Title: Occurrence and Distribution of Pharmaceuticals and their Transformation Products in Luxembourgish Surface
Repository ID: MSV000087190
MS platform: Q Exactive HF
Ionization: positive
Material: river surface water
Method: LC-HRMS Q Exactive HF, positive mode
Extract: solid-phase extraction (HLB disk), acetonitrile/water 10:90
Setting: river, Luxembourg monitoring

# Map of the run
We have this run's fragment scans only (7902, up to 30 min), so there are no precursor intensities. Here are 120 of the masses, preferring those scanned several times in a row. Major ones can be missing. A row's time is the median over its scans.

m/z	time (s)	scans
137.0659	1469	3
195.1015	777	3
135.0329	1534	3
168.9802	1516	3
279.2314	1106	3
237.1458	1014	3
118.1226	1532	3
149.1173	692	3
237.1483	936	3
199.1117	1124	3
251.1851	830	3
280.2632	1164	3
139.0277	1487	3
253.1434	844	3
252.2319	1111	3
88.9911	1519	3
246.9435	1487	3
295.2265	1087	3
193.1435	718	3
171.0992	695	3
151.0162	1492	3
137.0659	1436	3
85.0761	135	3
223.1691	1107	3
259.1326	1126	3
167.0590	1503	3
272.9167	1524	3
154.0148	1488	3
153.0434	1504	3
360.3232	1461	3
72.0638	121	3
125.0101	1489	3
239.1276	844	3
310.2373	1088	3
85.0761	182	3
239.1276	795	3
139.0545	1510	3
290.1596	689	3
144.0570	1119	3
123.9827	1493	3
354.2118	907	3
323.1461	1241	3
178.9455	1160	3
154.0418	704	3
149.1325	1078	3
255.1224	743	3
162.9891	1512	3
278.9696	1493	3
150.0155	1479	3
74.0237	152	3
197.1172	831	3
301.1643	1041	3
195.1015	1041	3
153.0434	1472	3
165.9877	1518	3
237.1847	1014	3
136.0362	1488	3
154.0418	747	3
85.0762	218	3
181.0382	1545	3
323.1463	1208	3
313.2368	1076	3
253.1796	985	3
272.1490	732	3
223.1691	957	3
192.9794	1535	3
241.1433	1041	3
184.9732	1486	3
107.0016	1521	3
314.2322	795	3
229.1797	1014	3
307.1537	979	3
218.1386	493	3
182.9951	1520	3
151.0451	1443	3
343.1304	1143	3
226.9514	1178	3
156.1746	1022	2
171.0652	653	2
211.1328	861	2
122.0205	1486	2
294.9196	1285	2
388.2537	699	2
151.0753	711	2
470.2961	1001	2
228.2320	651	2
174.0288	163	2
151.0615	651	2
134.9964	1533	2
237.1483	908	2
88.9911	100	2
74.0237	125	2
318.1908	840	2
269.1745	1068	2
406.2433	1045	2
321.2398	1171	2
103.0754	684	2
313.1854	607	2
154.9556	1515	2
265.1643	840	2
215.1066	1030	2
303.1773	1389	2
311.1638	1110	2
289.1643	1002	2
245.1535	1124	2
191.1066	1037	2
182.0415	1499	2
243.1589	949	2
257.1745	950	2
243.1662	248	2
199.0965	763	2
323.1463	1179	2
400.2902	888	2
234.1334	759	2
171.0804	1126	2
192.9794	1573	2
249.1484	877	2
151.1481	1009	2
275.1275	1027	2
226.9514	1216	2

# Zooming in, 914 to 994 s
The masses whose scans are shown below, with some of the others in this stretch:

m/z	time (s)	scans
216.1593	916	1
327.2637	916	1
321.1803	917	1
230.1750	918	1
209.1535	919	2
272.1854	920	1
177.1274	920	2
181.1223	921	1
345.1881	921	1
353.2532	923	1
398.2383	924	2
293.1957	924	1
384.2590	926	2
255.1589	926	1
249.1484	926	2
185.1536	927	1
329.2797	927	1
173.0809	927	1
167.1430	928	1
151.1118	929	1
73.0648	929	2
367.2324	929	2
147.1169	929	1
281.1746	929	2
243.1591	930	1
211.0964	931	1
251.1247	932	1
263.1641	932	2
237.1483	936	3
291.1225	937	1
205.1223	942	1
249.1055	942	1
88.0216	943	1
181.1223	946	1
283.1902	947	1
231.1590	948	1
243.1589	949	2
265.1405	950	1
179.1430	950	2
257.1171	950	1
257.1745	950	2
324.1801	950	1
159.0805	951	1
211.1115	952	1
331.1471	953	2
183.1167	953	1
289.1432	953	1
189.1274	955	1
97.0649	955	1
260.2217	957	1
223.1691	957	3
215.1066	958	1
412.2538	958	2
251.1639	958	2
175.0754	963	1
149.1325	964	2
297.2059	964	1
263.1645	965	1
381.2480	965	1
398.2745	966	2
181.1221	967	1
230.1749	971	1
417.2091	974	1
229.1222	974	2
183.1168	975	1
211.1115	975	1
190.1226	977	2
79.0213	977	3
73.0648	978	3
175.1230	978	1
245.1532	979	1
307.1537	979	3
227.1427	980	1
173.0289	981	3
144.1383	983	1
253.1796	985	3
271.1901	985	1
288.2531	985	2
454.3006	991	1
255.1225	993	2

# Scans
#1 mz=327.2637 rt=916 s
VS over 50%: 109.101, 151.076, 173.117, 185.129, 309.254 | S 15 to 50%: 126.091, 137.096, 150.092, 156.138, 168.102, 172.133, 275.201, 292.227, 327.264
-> Ion C18H35N2O3+, likely [M+H]+ of C18H34N2O3; structure open. Confidence 0.95.
Peak assignments: 327.264 = precursor; 309.254 = C18H33N2O2+; 292.227 = C18H30NO2+; 185.129 = C9H17N2O2+; 173.117 = C9H17O3+; 172.133 = C9H18NO2+; 168.102 = C9H14NO2+; 156.138 = C9H18NO+; 151.076 = C9H11O2+; 150.092 = C9H12NO+; 137.096 = C9H13O+; 126.091 = C7H12NO+; 109.101 = C8H13+

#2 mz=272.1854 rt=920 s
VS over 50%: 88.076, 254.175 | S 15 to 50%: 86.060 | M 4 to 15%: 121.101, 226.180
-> Ion C14H26NO4+, likely [M+H]+ of C14H25NO4; structure open. Confidence 0.97. Class: Fatty Acyls.
Peak assignments: 254.175 = C14H24NO3+; 226.180 = C13H24NO2+; 121.101 = C9H13+; 88.076 = C4H10NO+; 86.060 = C4H8NO+
Candidates for C14H25NO4 [M+H]+, with the chance of each: O=C(O)CCCCCCCCC(=O)N1CCOCC1 (in silico) 16%; not listed 84%

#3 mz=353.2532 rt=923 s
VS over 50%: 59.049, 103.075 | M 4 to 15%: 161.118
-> [M+H]+ of C17H36O7; a weak lead is CC(O)COC(C)COC(C)COC(C)COC(C)COC(C)O or something close to it. Confidence 0.51.
Peak assignments: 161.118 = C8H17O3+; 103.075 = C5H11O2+; 59.049 = C3H7O+
Candidates for C17H36O7 [M+H]+, with the chance of each: CC(O)COC(C)COC(C)COC(C)COC(C)COC(C)O 8%; CC(O)COC(C)COC(C)COC(C)COC(C)COCCO (in silico) 8%; CC(CO)OCC(C)OCC(C)OCC(C)OCC(C)OCCO (in silico) 5%; not listed 79%

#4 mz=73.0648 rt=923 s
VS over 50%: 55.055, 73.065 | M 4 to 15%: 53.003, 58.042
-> Ion C4H9O+, likely [M+H]+ of C4H8O; structure open. Confidence 0.95.
Peak assignments: 73.065 = precursor; 55.055 = C4H7+
Candidates for C4H8O [M+H]+, with the chance of each: Butanone, CCC(C)=O 47%; 2-methylpropanal, CC(C)C=O 11%; not listed 42%

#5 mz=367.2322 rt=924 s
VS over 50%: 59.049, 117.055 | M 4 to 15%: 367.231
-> Tentative composition C17H35O8+. Confidence 0.51.
Peak assignments: 367.231 = precursor; 117.055 = C5H9O3+; 59.049 = C3H7O+

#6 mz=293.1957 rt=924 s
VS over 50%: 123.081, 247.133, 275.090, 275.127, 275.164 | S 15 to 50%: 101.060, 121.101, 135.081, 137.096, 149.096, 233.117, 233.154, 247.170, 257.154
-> Tentative composition C14H29O6+. This spectrum alone may not be enough to confirm it.

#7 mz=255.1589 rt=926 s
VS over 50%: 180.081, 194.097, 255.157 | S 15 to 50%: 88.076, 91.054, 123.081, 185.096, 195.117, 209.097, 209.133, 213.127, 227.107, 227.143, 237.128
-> Tentative composition C14H23O4+.

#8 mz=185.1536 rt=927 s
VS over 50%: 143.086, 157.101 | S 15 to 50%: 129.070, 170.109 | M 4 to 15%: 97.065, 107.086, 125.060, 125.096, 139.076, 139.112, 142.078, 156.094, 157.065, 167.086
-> Ion C11H21O2+, likely [M+H]+ of C11H20O2; structure open.

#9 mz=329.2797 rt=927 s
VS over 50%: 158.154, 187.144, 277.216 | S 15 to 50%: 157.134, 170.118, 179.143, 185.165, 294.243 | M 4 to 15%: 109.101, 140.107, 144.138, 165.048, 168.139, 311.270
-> Tentative composition C18H37N2O3+. Another ion of the same compound would help confirm this. Confidence 0.75.
Peak assignments: 311.270 = C18H35N2O2+; 294.243 = C18H32NO2+; 187.144 = C9H19N2O2+; 185.165 = C10H21N2O+; 179.143 = C12H19O+; 170.118 = C9H16NO2+; 168.139 = C10H18NO+; 158.154 = C9H20NO+; 157.134 = C8H17N2O+; 144.138 = C8H18NO+; 140.107 = C8H14NO+; 109.101 = C8H13+

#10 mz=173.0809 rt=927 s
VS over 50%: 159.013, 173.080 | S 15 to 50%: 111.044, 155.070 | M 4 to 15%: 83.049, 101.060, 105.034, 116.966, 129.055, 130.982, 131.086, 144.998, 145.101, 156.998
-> Composition C8H13O4+; not identified further. Possibly formed in the source.

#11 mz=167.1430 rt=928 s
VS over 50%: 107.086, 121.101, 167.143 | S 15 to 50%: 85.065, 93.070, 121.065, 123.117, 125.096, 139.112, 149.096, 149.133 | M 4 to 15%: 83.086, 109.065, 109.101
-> Elutes with scan 8, and together they fit one molecule, C11H20O2, as [M+H]+ there and [M+H-H2O]+ here. So this ion is probably C11H19O+.
Peak assignments: 167.143 = precursor; 149.133 = C11H17+; 139.112 = C9H15O+; 125.096 = C8H13O+; 123.117 = C9H15+; 121.101 = C9H13+; 109.101 = C8H13+; 109.065 = C7H9O+; 107.086 = C8H11+; 93.070 = C7H9+; 85.065 = C5H9O+; 83.086 = C6H11+

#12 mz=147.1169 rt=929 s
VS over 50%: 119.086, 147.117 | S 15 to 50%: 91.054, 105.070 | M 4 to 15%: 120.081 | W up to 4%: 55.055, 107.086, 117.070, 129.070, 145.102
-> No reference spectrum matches. Ranked ion formulas (unconfirmed): C11H15+ 0.65. Assuming C11H15+: fragment formulas: 119.086 C9H11+, 117.070 C9H9+, 107.086 C8H11+, 105.070 C8H9+, 91.054 C7H7+, 55.055 C4H7+. Losses from the precursor: C2H4 to 119.086, C3H6 to 105.070, C4H8 to 91.054.

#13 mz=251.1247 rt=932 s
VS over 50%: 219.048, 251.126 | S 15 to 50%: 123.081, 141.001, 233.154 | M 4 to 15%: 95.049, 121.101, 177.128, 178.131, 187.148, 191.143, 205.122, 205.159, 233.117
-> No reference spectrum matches. Formula: undetermined. Low-mass fragments fit 123.081 C8H11O+, 121.101 C9H13+, 95.049 C6H7O+.

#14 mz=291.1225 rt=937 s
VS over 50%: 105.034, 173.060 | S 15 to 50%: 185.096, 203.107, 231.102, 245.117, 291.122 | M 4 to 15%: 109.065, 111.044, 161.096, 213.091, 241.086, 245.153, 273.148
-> Ion C16H19O5+, likely [M+H]+ of C16H18O5; structure open. Confidence 0.76.
Peak assignments: 291.122 = precursor; 245.117 = C15H17O3+; 241.086 = C15H13O3+; 231.102 = C14H15O3+; 213.091 = C14H13O2+; 203.107 = C13H15O2+; 185.096 = C13H13O+; 173.060 = C11H9O2+; 161.096 = C11H13O+; 111.044 = C6H7O2+; 109.065 = C7H9O+; 105.034 = C7H5O+

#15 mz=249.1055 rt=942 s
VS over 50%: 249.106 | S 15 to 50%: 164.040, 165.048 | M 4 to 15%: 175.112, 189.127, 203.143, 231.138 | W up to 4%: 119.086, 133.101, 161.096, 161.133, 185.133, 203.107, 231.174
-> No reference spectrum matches. Ranked ion formulas (unconfirmed): C13H17N2OS+ 0.44. Low-mass fragments fit 161.133 C12H17+, 133.101 C10H13+, 119.086 C9H11+.

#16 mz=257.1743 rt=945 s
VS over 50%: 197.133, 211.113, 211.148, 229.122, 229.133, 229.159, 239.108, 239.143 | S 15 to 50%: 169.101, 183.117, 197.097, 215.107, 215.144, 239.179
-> Composition C14H25O4+; not identified further. Another ion of the same compound would help confirm this.

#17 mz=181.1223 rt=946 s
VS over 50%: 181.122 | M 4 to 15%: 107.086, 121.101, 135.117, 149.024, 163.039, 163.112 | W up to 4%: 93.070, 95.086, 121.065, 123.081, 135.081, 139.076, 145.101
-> Tentative: Dihydroactinidiolide (C11H16O2, [M+H]+), CC1(C)CCCC2(C)OC(=O)C=C12, or a close isomer.
Peak assignments: 181.122 = precursor; 163.112 = C11H15O+; 145.101 = C11H13+; 139.076 = C8H11O2+; 135.117 = C10H15+; 123.081 = C8H11O+; 121.101 = C9H13+; 121.065 = C8H9O+; 107.086 = C8H11+; 95.086 = C7H11+; 93.070 = C7H9+

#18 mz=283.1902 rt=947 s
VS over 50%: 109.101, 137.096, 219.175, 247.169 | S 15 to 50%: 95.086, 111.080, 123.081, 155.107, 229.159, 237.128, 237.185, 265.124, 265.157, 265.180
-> Composition C16H27O4+; not identified further. Confidence 0.99.
Peak assignments: 265.180 = C16H25O3+; 247.169 = C16H23O2+; 237.185 = C15H25O2+; 229.159 = C16H21O+; 219.175 = C15H23O+; 155.107 = C9H15O2+; 137.096 = C9H13O+; 123.081 = C8H11O+; 111.080 = C7H11O+; 109.101 = C8H13+; 95.086 = C7H11+

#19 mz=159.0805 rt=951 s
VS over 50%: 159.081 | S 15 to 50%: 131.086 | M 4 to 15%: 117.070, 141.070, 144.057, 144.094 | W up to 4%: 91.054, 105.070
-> Composition C11H11O+; not identified further. Confidence 0.99.
Peak assignments: 159.081 = precursor; 144.057 = C10H8O+•; 141.070 = C11H9+; 131.086 = C10H11+; 117.070 = C9H9+; 105.070 = C8H9+; 91.054 = C7H7+

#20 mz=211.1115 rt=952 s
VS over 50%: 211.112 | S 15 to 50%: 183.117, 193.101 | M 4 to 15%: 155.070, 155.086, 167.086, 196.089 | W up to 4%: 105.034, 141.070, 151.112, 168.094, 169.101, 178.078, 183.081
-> Composition C15H15O+; not identified further. Confidence 1.00.
Peak assignments: 211.112 = precursor; 196.089 = C14H12O+•; 193.101 = C15H13+; 183.117 = C14H15+; 183.081 = C13H11O+; 178.078 = C14H10+•; 169.101 = C13H13+; 168.094 = C13H12+•; 167.086 = C13H11+; 155.086 = C12H11+; 141.070 = C11H9+; 105.034 = C7H5O+

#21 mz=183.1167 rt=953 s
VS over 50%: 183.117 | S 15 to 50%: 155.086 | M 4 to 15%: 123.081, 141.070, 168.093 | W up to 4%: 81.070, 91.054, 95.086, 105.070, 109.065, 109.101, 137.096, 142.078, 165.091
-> Tentative composition C14H15+. Confidence 0.81.
Peak assignments: 183.117 = precursor; 168.093 = C13H12+•; 155.086 = C12H11+; 142.078 = C11H10+•; 141.070 = C11H9+; 105.070 = C8H9+; 95.086 = C7H11+; 91.054 = C7H7+; 81.070 = C6H9+

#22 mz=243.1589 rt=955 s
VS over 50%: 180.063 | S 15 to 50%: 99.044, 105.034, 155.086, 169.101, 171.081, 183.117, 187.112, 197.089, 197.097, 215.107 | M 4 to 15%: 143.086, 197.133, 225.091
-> Composition C13H23O4+; not identified further. Another ion of the same compound would help confirm this. Much of the strong signal is not assigned to this ion.

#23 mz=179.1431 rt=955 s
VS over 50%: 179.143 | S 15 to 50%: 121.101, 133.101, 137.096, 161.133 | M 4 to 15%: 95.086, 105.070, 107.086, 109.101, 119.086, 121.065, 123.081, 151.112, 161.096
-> Composition C12H19O+; not identified further. Confidence 1.00.
Peak assignments: 179.143 = precursor; 161.133 = C12H17+; 151.112 = C10H15O+; 137.096 = C9H13O+; 133.101 = C10H13+; 123.081 = C8H11O+; 121.101 = C9H13+; 121.065 = C8H9O+; 119.086 = C9H11+; 109.101 = C8H13+; 107.086 = C8H11+; 105.070 = C8H9+; 95.086 = C7H11+

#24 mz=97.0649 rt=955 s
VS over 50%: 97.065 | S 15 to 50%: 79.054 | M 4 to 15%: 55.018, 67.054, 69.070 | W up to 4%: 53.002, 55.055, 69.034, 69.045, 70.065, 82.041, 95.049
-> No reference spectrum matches. Formula: undetermined. Losses from the precursor: H2O to 79.054, CO to 69.070, CH2O to 67.054, C3H6 to 55.018. Low-mass fragments fit 95.049 C6H7O+, 79.054 C6H7+, 69.070 C5H9+, 69.045 C3H5N2+, 69.034 C4H5O+, 67.054 C5H7+, 55.055 C4H7+, 55.018 C3H3O+.

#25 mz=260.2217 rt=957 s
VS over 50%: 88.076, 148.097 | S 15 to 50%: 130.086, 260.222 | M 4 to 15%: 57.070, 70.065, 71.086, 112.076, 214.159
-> Ion C14H30NO3+, likely [M+H]+ of C14H29NO3; structure open. Confidence 0.99.
Peak assignments: 260.222 = precursor; 148.097 = C6H14NO3+; 130.086 = C6H12NO2+; 112.076 = C6H10NO+; 88.076 = C4H10NO+; 71.086 = C5H11+; 70.065 = C4H8N+; 57.070 = C4H9+

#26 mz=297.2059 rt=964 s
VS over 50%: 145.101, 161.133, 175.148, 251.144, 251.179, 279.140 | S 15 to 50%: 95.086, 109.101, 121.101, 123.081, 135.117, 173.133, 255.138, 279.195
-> Composition C17H29O4+; not identified further. Confidence 0.92.
Peak assignments: 279.195 = C17H27O3+; 175.148 = C13H19+; 161.133 = C12H17+; 145.101 = C11H13+; 135.117 = C10H15+; 123.081 = C8H11O+; 121.101 = C9H13+; 109.101 = C8H13+; 95.086 = C7H11+

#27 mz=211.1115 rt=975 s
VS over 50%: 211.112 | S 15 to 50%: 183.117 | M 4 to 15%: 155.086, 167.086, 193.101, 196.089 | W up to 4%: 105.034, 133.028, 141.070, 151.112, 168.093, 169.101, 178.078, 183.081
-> Composition C15H15O+; not identified further. Confidence 1.00.
Peak assignments: 211.112 = precursor; 196.089 = C14H12O+•; 193.101 = C15H13+; 183.117 = C14H15+; 183.081 = C13H11O+; 178.078 = C14H10+•; 169.101 = C13H13+; 168.093 = C13H12+•; 167.086 = C13H11+; 155.086 = C12H11+; 141.070 = C11H9+; 105.034 = C7H5O+

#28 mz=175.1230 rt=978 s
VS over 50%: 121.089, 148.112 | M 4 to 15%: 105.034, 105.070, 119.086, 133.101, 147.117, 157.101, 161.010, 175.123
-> Ion C11H15N2+, likely [M+H]+ of C11H14N2; structure open. Confidence 0.95.
Peak assignments: 175.123 = precursor; 148.112 = C10H14N+; 133.101 = C10H13+; 121.089 = C8H11N+•; 119.086 = C9H11+; 105.070 = C8H9+

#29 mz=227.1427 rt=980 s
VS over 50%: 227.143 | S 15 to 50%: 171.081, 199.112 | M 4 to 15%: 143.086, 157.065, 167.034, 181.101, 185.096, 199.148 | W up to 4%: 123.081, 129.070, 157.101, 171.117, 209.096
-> Composition C16H19O+; not identified further. Confidence 1.00.
Peak assignments: 227.143 = precursor; 199.148 = C15H19+; 199.112 = C14H15O+; 185.096 = C13H13O+; 181.101 = C14H13+; 171.117 = C13H15+; 171.081 = C12H11O+; 157.101 = C12H13+; 157.065 = C11H9O+; 143.086 = C11H11+; 129.070 = C10H9+; 123.081 = C8H11O+

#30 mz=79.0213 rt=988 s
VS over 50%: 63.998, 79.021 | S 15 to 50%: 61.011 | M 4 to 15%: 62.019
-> Dimethyl sulfoxide, C[S+](C)[O-]; C2H6OS, [M+H]+. No standard was run. Confidence 0.90.
Peak assignments: 79.021 = precursor; 61.011 = C2H5S+
Candidates for C2H6OS [M+H]+, with the chance of each: Dimethyl sulfoxide, C[S+](C)[O-] 90%; not listed 10%

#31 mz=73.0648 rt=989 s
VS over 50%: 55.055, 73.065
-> Ion C4H9O+, likely [M+H]+ of C4H8O; structure open. Confidence 0.95.
Peak assignments: 73.065 = precursor; 55.055 = C4H7+
Candidates for C4H8O [M+H]+, with the chance of each: Butanone, CCC(C)=O 47%; 2-methylpropanal, CC(C)C=O 11%; not listed 42%

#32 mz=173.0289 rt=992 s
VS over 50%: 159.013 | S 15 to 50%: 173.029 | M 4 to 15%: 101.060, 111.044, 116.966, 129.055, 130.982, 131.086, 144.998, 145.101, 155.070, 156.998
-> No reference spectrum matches. Formula: undetermined.

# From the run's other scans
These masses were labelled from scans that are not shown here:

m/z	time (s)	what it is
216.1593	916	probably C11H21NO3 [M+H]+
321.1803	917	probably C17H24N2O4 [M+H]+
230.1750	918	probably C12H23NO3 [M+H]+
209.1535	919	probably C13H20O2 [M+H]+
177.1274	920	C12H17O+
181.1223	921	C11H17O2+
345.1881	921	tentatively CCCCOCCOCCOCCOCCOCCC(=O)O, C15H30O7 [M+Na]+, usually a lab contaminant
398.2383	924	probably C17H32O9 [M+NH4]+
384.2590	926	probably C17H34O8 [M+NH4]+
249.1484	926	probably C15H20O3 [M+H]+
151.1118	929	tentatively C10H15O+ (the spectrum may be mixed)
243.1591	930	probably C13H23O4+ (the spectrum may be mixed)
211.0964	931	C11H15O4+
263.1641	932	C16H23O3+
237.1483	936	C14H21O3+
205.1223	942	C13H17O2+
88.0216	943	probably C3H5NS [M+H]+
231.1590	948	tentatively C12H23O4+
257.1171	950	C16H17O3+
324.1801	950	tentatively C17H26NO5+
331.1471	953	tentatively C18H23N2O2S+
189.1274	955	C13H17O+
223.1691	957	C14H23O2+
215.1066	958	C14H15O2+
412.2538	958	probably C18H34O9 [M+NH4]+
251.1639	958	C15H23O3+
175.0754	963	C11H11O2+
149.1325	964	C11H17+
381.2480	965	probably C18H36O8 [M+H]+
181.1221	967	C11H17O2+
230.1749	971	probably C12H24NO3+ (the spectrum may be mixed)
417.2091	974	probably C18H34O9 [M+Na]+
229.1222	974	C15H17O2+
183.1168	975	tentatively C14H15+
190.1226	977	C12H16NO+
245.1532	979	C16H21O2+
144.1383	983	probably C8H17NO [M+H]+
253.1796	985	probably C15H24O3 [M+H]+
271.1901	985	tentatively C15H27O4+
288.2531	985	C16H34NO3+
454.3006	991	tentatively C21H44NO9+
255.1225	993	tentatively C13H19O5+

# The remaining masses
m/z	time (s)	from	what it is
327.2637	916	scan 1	probably C18H34N2O3 [M+H]+
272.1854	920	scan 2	probably C14H25NO4 [M+H]+
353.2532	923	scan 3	tentatively CC(O)COC(C)COC(C)COC(C)COC(C)COC(C)O or an isomer, C17H36O7 [M+H]+, usually a lab contaminant
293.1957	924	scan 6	tentatively C14H29O6+
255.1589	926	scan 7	tentatively C14H23O4+
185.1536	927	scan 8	probably C11H20O2 [M+H]+
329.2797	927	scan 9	tentatively C18H37N2O3+
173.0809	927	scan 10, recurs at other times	probably C8H13O4+ (perhaps background, or a peak's tail)
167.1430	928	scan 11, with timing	probably [M+H-H2O]+ of the molecule that gives 185.1536 (C11H20O2)
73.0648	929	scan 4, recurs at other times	probably C4H8O [M+H]+ (perhaps background, or a peak's tail)
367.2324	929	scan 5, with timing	probably [M+H]+ of the molecule that gives 384.2590 (C17H34O8)
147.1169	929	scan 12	unlabelled
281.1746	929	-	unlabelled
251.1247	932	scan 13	unlabelled
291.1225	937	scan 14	probably C16H18O5 [M+H]+
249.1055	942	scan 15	unlabelled
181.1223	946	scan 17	tentatively Dihydroactinidiolide or an isomer, C11H16O2 [M+H]+
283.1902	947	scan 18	C16H27O4+
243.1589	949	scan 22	probably C13H23O4+ (the spectrum may be mixed)
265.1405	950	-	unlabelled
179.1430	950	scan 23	C12H19O+
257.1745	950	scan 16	probably C14H25O4+
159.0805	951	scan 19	C11H11O+
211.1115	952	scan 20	C15H15O+
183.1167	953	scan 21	tentatively C14H15+
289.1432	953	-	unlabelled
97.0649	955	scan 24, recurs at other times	unlabelled (perhaps background, or a peak's tail)
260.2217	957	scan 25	probably C14H29NO3 [M+H]+
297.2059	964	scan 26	C17H29O4+
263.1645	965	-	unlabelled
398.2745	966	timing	probably [M+NH4]+ of the molecule that gives 381.2480 (C18H36O8)
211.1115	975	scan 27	C15H15O+
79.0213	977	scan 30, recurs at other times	Dimethyl sulfoxide, C2H6OS [M+H]+, usually a lab contaminant (perhaps background, or a peak's tail)
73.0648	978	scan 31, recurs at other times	probably C4H8O [M+H]+ (perhaps background, or a peak's tail)
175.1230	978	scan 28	probably C11H14N2 [M+H]+
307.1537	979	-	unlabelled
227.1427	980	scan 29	C16H19O+
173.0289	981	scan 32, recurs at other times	unlabelled (perhaps background, or a peak's tail)

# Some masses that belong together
- At 926 s, 2 masses probably come from one molecule, C17H34O8: 384.2590 [M+NH4]+ and 367.2324 [M+H]+.
- At 927 s, 2 masses probably come from one molecule, C11H20O2: 185.1536 [M+H]+ and 167.1430 [M+H-H2O]+.
- At 965 s, 2 masses probably come from one molecule, C18H36O8: 381.2480 [M+H]+ and 398.2745 [M+NH4]+.